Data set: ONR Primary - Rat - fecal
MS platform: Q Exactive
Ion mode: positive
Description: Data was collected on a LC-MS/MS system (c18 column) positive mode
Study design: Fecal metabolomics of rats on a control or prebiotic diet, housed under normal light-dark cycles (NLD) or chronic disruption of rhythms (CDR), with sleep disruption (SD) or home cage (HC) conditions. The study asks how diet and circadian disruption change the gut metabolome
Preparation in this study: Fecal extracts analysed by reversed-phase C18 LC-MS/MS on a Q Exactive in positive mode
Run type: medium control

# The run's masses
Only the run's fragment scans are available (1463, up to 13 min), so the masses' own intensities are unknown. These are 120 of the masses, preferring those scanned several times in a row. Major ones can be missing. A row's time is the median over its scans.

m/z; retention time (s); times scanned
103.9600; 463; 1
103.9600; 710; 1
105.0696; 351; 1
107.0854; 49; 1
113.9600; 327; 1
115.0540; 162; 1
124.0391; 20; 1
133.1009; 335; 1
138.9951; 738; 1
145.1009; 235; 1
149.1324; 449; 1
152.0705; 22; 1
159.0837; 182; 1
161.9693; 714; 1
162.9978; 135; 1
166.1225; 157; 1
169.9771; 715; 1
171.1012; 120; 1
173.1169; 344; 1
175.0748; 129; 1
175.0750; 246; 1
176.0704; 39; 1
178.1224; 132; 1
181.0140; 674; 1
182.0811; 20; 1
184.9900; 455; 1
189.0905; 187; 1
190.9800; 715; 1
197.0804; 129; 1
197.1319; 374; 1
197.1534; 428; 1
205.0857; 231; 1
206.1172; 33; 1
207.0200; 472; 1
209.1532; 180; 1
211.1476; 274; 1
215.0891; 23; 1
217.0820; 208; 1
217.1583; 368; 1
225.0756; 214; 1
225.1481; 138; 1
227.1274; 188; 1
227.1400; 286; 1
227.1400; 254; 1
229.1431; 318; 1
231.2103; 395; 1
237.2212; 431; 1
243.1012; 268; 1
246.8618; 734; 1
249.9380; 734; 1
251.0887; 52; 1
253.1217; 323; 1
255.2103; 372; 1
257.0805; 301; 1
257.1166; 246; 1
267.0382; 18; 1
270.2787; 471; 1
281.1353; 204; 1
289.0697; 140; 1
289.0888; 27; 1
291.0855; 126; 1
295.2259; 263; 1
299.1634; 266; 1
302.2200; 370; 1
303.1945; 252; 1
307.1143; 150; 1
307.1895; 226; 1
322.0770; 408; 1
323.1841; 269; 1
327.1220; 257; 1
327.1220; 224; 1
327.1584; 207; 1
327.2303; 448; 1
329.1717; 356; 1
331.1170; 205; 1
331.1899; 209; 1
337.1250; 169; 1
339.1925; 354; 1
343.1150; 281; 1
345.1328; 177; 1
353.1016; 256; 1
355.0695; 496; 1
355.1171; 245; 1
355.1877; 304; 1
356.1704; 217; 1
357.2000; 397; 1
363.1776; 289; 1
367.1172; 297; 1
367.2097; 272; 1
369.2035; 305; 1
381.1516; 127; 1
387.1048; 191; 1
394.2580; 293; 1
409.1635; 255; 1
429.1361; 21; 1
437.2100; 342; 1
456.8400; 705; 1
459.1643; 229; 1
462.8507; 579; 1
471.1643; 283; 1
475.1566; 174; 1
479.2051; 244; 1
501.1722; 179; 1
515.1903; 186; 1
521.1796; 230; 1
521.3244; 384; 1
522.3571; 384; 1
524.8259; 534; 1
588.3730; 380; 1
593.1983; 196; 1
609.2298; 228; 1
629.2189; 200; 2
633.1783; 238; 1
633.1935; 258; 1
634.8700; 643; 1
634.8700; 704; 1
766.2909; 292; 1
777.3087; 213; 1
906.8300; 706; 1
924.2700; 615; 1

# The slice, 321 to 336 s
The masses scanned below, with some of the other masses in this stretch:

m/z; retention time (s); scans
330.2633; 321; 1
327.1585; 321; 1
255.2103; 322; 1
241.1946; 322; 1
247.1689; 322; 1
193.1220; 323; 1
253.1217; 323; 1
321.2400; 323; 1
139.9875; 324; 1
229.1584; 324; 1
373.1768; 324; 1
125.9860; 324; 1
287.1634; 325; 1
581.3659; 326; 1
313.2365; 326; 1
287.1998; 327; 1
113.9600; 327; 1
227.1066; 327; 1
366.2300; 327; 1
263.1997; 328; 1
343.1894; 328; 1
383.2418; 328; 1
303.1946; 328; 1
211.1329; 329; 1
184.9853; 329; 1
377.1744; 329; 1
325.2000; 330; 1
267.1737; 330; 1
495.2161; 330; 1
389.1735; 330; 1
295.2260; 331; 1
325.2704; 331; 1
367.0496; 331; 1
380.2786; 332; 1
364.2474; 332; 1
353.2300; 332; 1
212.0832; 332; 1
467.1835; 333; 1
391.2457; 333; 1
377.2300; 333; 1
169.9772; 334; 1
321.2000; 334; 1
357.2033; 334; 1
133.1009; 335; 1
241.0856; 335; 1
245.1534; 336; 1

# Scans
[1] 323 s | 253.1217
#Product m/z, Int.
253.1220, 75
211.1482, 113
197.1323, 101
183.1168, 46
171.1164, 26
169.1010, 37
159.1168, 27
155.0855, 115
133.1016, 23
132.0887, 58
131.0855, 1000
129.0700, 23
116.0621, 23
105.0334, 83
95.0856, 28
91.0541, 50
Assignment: Composition C17H17O2+; not identified further. (p = 0.96). Class: Benzene and substituted derivatives.
Ranked candidates for C17H16O2 [M+H]+: 4-phenylbut-3-enyl benzoate, O=C(OCCC=Cc1ccccc1)c1ccccc1 0.16; 2-(2-ethenylphenyl)ethyl benzoate, C=Cc1ccccc1CCOC(=O)c1ccccc1 0.04; not listed 0.80
Peak assignments: 91.0541 C7H7+; 105.0334 C7H5O+; 131.0855 C10H11+; 155.0855 C12H11+; 183.1168 C14H15+; 197.1323 C15H17+; 253.1220 C17H17O2+ (precursor)

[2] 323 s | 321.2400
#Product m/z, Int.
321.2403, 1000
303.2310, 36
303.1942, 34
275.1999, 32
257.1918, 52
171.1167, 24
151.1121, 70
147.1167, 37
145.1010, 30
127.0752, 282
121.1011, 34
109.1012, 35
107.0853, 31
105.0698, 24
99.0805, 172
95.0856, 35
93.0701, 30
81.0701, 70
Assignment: Best ion formula, uncertain: C18H34NaO3+. This ion alone may not settle the call. (p = 0.88).
Peak assignments: 81.0701 C6H9+; 93.0701 C7H9+; 95.0856 C7H11+; 99.0805 C6H11O+; 105.0698 C8H9+; 107.0853 C8H11+; 109.1012 C8H13+; 121.1011 C9H13+; 127.0752 C7H11O2+; 145.1010 C11H13+; 147.1167 C11H15+; 151.1121 C10H15O+; 321.2403 C18H34NaO3+ (precursor)

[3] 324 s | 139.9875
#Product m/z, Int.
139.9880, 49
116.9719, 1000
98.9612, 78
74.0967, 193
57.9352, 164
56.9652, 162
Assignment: Likely inorganic or metal-containing ion. (p = 0.80)

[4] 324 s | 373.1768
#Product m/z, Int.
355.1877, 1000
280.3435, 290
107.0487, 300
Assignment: Best ion formula, uncertain: C20H30KO4+. This ion alone may not settle the call.

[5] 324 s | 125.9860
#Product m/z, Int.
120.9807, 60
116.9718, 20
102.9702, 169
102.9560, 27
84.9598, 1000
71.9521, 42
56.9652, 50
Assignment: Reads as calcium adduct ion (CaC3H4NO2+). (p = 0.65)

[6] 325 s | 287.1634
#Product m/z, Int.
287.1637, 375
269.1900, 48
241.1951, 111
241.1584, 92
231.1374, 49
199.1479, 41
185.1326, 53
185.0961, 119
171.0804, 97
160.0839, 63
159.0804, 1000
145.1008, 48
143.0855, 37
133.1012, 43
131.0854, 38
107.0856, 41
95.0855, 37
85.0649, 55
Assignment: C18H23O3+; most likely C18H22O3 as [M+H]+. No structure assigned. (p = 0.95). Class: Prenol lipids.
Ranked candidates for C18H22O3 [M+H]+: Cc1ccc2c(c1)C(=O)CC1C(C)(C(=O)O)CCCC21C 0.20; Cc1ccc2c(c1)C1(C)CCCC(C)(C(=O)O)C1CC2=O (in silico) 0.03; not listed 0.77
Peak assignments: 85.0649 C5H9O+; 107.0856 C8H11+; 133.1012 C10H13+; 145.1008 C11H13+; 159.0804 C11H11O+; 171.0804 C12H11O+; 185.0961 C13H13O+; 185.1326 C14H17+; 199.1479 C15H19+; 231.1374 C15H19O2+; 241.1584 C17H21O+; 287.1637 C18H23O3+ (precursor)

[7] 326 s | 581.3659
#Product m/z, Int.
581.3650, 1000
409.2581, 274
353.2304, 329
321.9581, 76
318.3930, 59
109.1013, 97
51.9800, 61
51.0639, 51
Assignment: Candidate ion formulas, none certain: C30H54NaO9+ 0.11. Fragments with one fitting formula: 109.1013 C8H13+.

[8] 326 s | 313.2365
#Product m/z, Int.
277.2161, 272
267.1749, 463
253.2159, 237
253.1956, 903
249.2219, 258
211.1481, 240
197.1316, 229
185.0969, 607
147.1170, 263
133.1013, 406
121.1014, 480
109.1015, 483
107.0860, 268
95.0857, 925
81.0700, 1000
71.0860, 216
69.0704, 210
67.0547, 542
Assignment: Composition C18H33O4+; not identified further. (p = 0.99).
Peak assignments: 67.0547 C5H7+; 69.0704 C5H9+; 71.0860 C5H11+; 81.0700 C6H9+; 95.0857 C7H11+; 107.0860 C8H11+; 109.1015 C8H13+; 121.1014 C9H13+; 133.1013 C10H13+; 147.1170 C11H15+; 197.1316 C15H17+; 211.1481 C16H19+; 249.2219 C17H29O+; 253.2159 C16H29O2+; 277.2161 C18H29O2+

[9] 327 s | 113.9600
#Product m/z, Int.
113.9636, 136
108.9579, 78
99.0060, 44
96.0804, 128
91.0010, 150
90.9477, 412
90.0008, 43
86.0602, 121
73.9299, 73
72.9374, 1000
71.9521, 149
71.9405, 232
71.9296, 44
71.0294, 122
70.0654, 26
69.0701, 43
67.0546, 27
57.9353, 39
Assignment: Likely inorganic or metal-containing ion. This scan alone may not settle the call. (p = 0.77)

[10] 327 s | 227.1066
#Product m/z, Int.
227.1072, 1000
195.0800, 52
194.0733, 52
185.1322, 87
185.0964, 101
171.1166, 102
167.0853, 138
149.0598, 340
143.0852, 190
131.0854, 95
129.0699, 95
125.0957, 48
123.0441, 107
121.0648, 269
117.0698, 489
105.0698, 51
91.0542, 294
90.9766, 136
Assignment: [M+H]+ of C15H14O2; a weak lead is Pinosylvin methyl ether, COc1cc(O)cc(C=Cc2ccccc2)c1 or something close to it. (p = 0.51).
Ranked candidates for C15H14O2 [M+H]+: Pinosylvin methyl ether, COc1cc(O)cc(C=Cc2ccccc2)c1 0.37; C=C1C(OC)=CC(=O)C1C=Cc1ccccc1 0.04; 5-methoxy-2-[(E)-2-phenylethenyl]phenol, COc1ccc(C=Cc2ccccc2)c(O)c1 0.03; not listed 0.56
Peak assignments: 91.0542 C7H7+; 105.0698 C8H9+; 117.0698 C9H9+; 121.0648 C8H9O+; 123.0441 C7H7O2+; 129.0699 C10H9+; 131.0854 C10H11+; 143.0852 C11H11+; 149.0598 C9H9O2+; 167.0853 C13H11+; 171.1166 C13H15+; 185.0964 C13H13O+; 194.0733 C14H10O+•; 195.0800 C14H11O+; 227.1072 C15H15O2+ (precursor)

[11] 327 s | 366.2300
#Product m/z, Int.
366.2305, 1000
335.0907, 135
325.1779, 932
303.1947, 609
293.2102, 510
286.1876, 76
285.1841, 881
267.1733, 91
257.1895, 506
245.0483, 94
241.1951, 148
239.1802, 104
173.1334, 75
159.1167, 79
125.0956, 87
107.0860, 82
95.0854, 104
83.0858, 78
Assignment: Fragments with one fitting formula: 159.1167 C12H15+, 125.0956 C8H13O+, 107.0860 C8H11+, 95.0854 C7H11+, 83.0858 C6H11+.

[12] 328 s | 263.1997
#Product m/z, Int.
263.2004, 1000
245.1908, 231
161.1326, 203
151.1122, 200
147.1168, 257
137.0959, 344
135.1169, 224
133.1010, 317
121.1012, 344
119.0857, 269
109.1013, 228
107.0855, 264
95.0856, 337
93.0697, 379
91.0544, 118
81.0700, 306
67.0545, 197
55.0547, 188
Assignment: A weak lead: FA 17:3;O, C17H28O3, [M+H-H2O]+. (p = 0.55).
Peak assignments: 55.0547 C4H7+; 67.0545 C5H7+; 81.0700 C6H9+; 91.0544 C7H7+; 93.0697 C7H9+; 95.0856 C7H11+; 107.0855 C8H11+; 109.1013 C8H13+; 119.0857 C9H11+; 121.1012 C9H13+; 133.1010 C10H13+; 135.1169 C10H15+; 137.0959 C9H13O+; 147.1168 C11H15+; 151.1122 C10H15O+; 161.1326 C12H17+; 245.1908 C17H25O+; 263.2004 C17H27O2+ (precursor)

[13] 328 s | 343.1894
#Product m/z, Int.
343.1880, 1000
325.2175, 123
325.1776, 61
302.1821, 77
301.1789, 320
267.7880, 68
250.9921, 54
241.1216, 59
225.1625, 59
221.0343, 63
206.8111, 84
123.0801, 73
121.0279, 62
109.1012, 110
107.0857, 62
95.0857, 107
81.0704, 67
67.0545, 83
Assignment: Mass differences fit C2H2O to 301.1789. Fragments with one fitting formula: 123.0801 C8H11O+, 121.0279 C7H5O2+, 109.1012 C8H13+, 107.0857 C8H11+, 95.0857 C7H11+, 81.0704 C6H9+, 67.0545 C5H7+.

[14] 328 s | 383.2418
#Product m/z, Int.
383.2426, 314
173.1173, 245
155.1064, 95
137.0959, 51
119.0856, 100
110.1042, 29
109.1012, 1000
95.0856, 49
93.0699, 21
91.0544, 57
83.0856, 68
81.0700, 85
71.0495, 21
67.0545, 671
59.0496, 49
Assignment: Best ion formula, uncertain: C21H35O6+. The call may need more than this one scan. (p = 0.53).
Peak assignments: 59.0496 C3H7O+; 67.0545 C5H7+; 81.0700 C6H9+; 83.0856 C6H11+; 91.0544 C7H7+; 95.0856 C7H11+; 109.1012 C8H13+; 119.0856 C9H11+; 137.0959 C9H13O+; 155.1064 C9H15O2+; 173.1173 C9H17O3+; 383.2426 C21H35O6+ (precursor)

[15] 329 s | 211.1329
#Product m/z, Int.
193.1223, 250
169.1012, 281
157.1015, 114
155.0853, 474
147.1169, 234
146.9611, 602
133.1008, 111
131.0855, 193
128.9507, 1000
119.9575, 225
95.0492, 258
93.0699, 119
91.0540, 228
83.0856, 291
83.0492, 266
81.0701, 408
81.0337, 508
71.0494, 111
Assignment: C12H19O3+; most likely C12H18O3 as [M+H]+. No structure assigned. (p = 0.90).
Ranked candidates for C12H18O3 [M+H]+: 2-furan-octanoic acid, O=C(O)CCCCCCCc1ccco1 0.28; not listed 0.72
Peak assignments: 71.0494 C4H7O+; 81.0337 C5H5O+; 81.0701 C6H9+; 83.0492 C5H7O+; 83.0856 C6H11+; 91.0540 C7H7+; 93.0699 C7H9+; 95.0492 C6H7O+; 131.0855 C10H11+; 133.1008 C10H13+; 147.1169 C11H15+; 157.1015 C12H13+; 193.1223 C12H17O2+

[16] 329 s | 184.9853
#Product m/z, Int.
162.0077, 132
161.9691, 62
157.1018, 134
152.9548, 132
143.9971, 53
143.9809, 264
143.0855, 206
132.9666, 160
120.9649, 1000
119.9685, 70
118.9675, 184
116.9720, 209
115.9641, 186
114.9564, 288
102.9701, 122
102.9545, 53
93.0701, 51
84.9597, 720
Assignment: Likely inorganic or metal-containing ion. (p = 0.80)

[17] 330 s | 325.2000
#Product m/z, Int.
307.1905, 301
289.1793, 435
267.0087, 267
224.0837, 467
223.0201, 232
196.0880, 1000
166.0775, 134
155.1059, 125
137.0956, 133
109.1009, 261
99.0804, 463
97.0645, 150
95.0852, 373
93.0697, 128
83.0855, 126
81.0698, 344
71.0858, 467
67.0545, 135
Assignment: Best ion formula, uncertain: C18H29O5+. (p = 0.83).
Peak assignments: 67.0545 C5H7+; 71.0858 C5H11+; 81.0698 C6H9+; 83.0855 C6H11+; 93.0697 C7H9+; 95.0852 C7H11+; 97.0645 C6H9O+; 99.0804 C6H11O+; 109.1009 C8H13+; 137.0956 C9H13O+; 155.1059 C9H15O2+; 166.0775 C13H10+•; 289.1793 C18H25O3+; 307.1905 C18H27O4+

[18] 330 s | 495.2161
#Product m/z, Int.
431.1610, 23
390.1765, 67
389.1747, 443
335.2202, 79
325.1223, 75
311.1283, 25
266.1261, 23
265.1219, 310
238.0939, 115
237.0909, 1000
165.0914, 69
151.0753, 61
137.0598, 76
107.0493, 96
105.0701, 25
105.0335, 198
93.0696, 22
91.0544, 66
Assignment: Fragments with one fitting formula: 165.0914 C10H13O2+, 137.0598 C8H9O2+, 107.0493 C7H7O+, 91.0544 C7H7+.

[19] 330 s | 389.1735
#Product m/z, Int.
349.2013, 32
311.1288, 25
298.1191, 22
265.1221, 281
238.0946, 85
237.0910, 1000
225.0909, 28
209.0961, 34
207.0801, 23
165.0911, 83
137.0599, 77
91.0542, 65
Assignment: Candidate ion formulas, none certain: C25H25O4+ 0.72; C17H29N2O6S+ 0.19. Assuming C25H25O4+: peaks explained: 265.1221 C18H17O2+, 237.0910 C16H13O2+, 165.0911 C10H13O2+, 137.0599 C8H9O2+, 91.0542 C7H7+.

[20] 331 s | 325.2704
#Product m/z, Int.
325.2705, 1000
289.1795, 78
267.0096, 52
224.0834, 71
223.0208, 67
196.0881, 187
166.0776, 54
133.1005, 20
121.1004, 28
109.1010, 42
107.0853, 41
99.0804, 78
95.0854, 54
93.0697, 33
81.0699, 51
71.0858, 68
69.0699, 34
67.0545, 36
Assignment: Fragments with one fitting formula: 109.1010 C8H13+, 107.0853 C8H11+, 99.0804 C6H11O+, 95.0854 C7H11+, 93.0697 C7H9+, 81.0699 C6H9+, 71.0858 C5H11+, 69.0699 C5H9+, 67.0545 C5H7+.

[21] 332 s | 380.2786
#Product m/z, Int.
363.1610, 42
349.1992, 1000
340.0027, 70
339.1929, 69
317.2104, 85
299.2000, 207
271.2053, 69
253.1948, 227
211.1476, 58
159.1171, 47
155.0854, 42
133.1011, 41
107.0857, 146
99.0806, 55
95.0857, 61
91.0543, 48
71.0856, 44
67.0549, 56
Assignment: Best ion formula, uncertain: C22H38NO4+. Some main peaks are unassigned, so the spectrum may be mixed.

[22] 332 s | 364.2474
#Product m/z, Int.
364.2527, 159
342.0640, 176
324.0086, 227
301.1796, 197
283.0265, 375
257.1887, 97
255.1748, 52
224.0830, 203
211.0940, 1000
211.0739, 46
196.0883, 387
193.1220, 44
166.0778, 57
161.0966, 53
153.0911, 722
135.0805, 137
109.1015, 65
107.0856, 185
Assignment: Best ion formula, uncertain: C21H34NO4+.

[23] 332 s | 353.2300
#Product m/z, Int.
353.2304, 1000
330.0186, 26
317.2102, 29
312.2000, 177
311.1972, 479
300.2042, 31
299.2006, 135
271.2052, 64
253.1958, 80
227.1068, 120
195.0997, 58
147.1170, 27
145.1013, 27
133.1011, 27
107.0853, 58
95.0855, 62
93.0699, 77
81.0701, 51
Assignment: Fragments with one fitting formula: 147.1170 C11H15+, 145.1013 C11H13+, 133.1011 C10H13+, 107.0853 C8H11+, 95.0855 C7H11+, 93.0699 C7H9+, 81.0701 C6H9+.

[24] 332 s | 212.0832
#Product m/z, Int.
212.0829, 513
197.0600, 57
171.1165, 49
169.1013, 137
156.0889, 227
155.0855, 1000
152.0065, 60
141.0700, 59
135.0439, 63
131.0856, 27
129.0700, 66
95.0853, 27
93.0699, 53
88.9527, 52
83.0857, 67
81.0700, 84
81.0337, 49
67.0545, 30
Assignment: Fragments with one fitting formula: 155.0855 C12H11+, 141.0700 C11H9+, 129.0700 C10H9+, 93.0699 C7H9+, 83.0857 C6H11+, 81.0700 C6H9+.

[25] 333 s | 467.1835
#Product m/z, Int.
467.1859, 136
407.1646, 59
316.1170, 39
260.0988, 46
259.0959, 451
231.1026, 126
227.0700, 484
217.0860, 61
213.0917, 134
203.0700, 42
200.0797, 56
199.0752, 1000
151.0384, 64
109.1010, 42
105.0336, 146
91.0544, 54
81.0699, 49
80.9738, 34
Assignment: Fragments with one fitting formula: 151.0384 C8H7O3+, 91.0544 C7H7+.

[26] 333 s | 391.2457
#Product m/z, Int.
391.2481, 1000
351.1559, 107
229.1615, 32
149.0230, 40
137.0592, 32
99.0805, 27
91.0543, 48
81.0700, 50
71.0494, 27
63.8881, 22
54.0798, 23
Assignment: Fragments with one fitting formula: 99.0805 C6H11O+, 91.0543 C7H7+, 81.0700 C6H9+, 71.0494 C4H7O+.

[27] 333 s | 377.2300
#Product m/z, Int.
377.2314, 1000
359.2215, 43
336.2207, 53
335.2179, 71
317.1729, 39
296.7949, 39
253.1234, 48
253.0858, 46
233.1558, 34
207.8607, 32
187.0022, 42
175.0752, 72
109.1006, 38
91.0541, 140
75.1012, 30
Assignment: Fragments with one fitting formula: 109.1006 C8H13+, 91.0541 C7H7+.

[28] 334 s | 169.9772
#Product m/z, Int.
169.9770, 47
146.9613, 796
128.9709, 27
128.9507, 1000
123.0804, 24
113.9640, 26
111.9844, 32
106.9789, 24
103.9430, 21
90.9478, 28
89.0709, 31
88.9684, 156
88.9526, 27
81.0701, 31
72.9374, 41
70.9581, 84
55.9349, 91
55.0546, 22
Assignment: Likely inorganic or metal-containing ion. (p = 0.80)

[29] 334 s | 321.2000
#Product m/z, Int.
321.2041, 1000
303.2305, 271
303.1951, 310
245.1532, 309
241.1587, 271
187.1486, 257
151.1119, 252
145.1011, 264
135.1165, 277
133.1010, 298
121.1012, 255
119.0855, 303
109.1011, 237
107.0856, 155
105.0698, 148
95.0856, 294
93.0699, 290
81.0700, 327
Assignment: Fragments with one fitting formula: 151.1119 C10H15O+, 145.1011 C11H13+, 135.1165 C10H15+, 133.1010 C10H13+, 121.1012 C9H13+, 119.0855 C9H11+, 109.1011 C8H13+, 107.0856 C8H11+, 105.0698 C8H9+, 95.0856 C7H11+, 93.0699 C7H9+, 81.0700 C6H9+.

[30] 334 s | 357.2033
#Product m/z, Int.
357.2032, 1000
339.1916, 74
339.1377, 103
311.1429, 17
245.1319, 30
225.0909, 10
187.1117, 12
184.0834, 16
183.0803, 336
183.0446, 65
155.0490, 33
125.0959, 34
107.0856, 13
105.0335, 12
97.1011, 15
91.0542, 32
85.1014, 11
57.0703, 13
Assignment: Best ion formula, uncertain: C20H30NaO4+. (p = 0.86).
Ranked candidates for C20H30O4 [M+Na]+: delta-12-PGJ2 (LMFA03010020), CCCCCC(O)CC=C1C(=O)C=CC1CC=CCCCC(=O)O 0.22; not listed 0.78
Peak assignments: 91.0542 C7H7+; 97.1011 C7H13+; 125.0959 C8H13O+; 155.0490 C11H7O+; 183.0803 C13H11O+; 357.2032 C20H30NaO4+ (precursor)

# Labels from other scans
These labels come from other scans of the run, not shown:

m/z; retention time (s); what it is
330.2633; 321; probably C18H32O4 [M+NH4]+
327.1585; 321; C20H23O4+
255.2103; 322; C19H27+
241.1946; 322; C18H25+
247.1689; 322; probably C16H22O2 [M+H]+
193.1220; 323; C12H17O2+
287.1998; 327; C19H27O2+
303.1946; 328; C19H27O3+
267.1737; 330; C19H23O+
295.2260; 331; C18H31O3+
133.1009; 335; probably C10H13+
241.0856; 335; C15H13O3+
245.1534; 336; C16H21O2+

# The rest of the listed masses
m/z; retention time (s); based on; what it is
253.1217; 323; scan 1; C17H17O2+
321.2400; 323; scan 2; tentatively C18H34NaO3+
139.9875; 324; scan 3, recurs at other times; probably an inorganic or metal-containing ion (perhaps background, or a peak's tail)
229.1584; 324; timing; probably [M+H-H2O]+ of the molecule that gives 247.1689 (C16H22O2)
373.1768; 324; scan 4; tentatively C20H30KO4+
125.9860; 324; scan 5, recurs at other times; probably a calcium adduct ion (perhaps background, or a peak's tail)
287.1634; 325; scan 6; probably C18H22O3 [M+H]+
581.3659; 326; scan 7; unknown
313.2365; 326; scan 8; C18H33O4+
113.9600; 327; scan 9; probably an inorganic or metal-containing ion
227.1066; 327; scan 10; tentatively Pinosylvin methyl ether or an isomer, C15H14O2 [M+H]+
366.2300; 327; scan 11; unknown
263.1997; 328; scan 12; tentatively FA 17:3;O, C17H28O3 [M+H-H2O]+
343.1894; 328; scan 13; unknown
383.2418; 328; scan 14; tentatively C21H35O6+
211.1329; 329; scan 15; probably C12H18O3 [M+H]+
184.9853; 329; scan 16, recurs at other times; probably an inorganic or metal-containing ion (perhaps background, or a peak's tail)
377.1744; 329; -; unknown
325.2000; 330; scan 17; tentatively C18H29O5+
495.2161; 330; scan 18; unknown
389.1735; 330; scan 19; unknown
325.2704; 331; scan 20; unknown
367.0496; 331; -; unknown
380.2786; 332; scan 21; tentatively C22H38NO4+ (the spectrum may be mixed)
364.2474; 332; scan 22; tentatively C21H34NO4+
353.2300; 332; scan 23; unknown
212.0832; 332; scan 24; unknown
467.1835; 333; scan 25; unknown
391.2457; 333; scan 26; unknown
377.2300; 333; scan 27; unknown
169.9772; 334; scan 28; probably an inorganic or metal-containing ion
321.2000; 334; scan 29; unknown
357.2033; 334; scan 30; tentatively C20H30NaO4+

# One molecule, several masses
- At 322 s, 2 masses probably come from one molecule, C16H22O2: 247.1689 [M+H]+ and 229.1584 [M+H-H2O]+.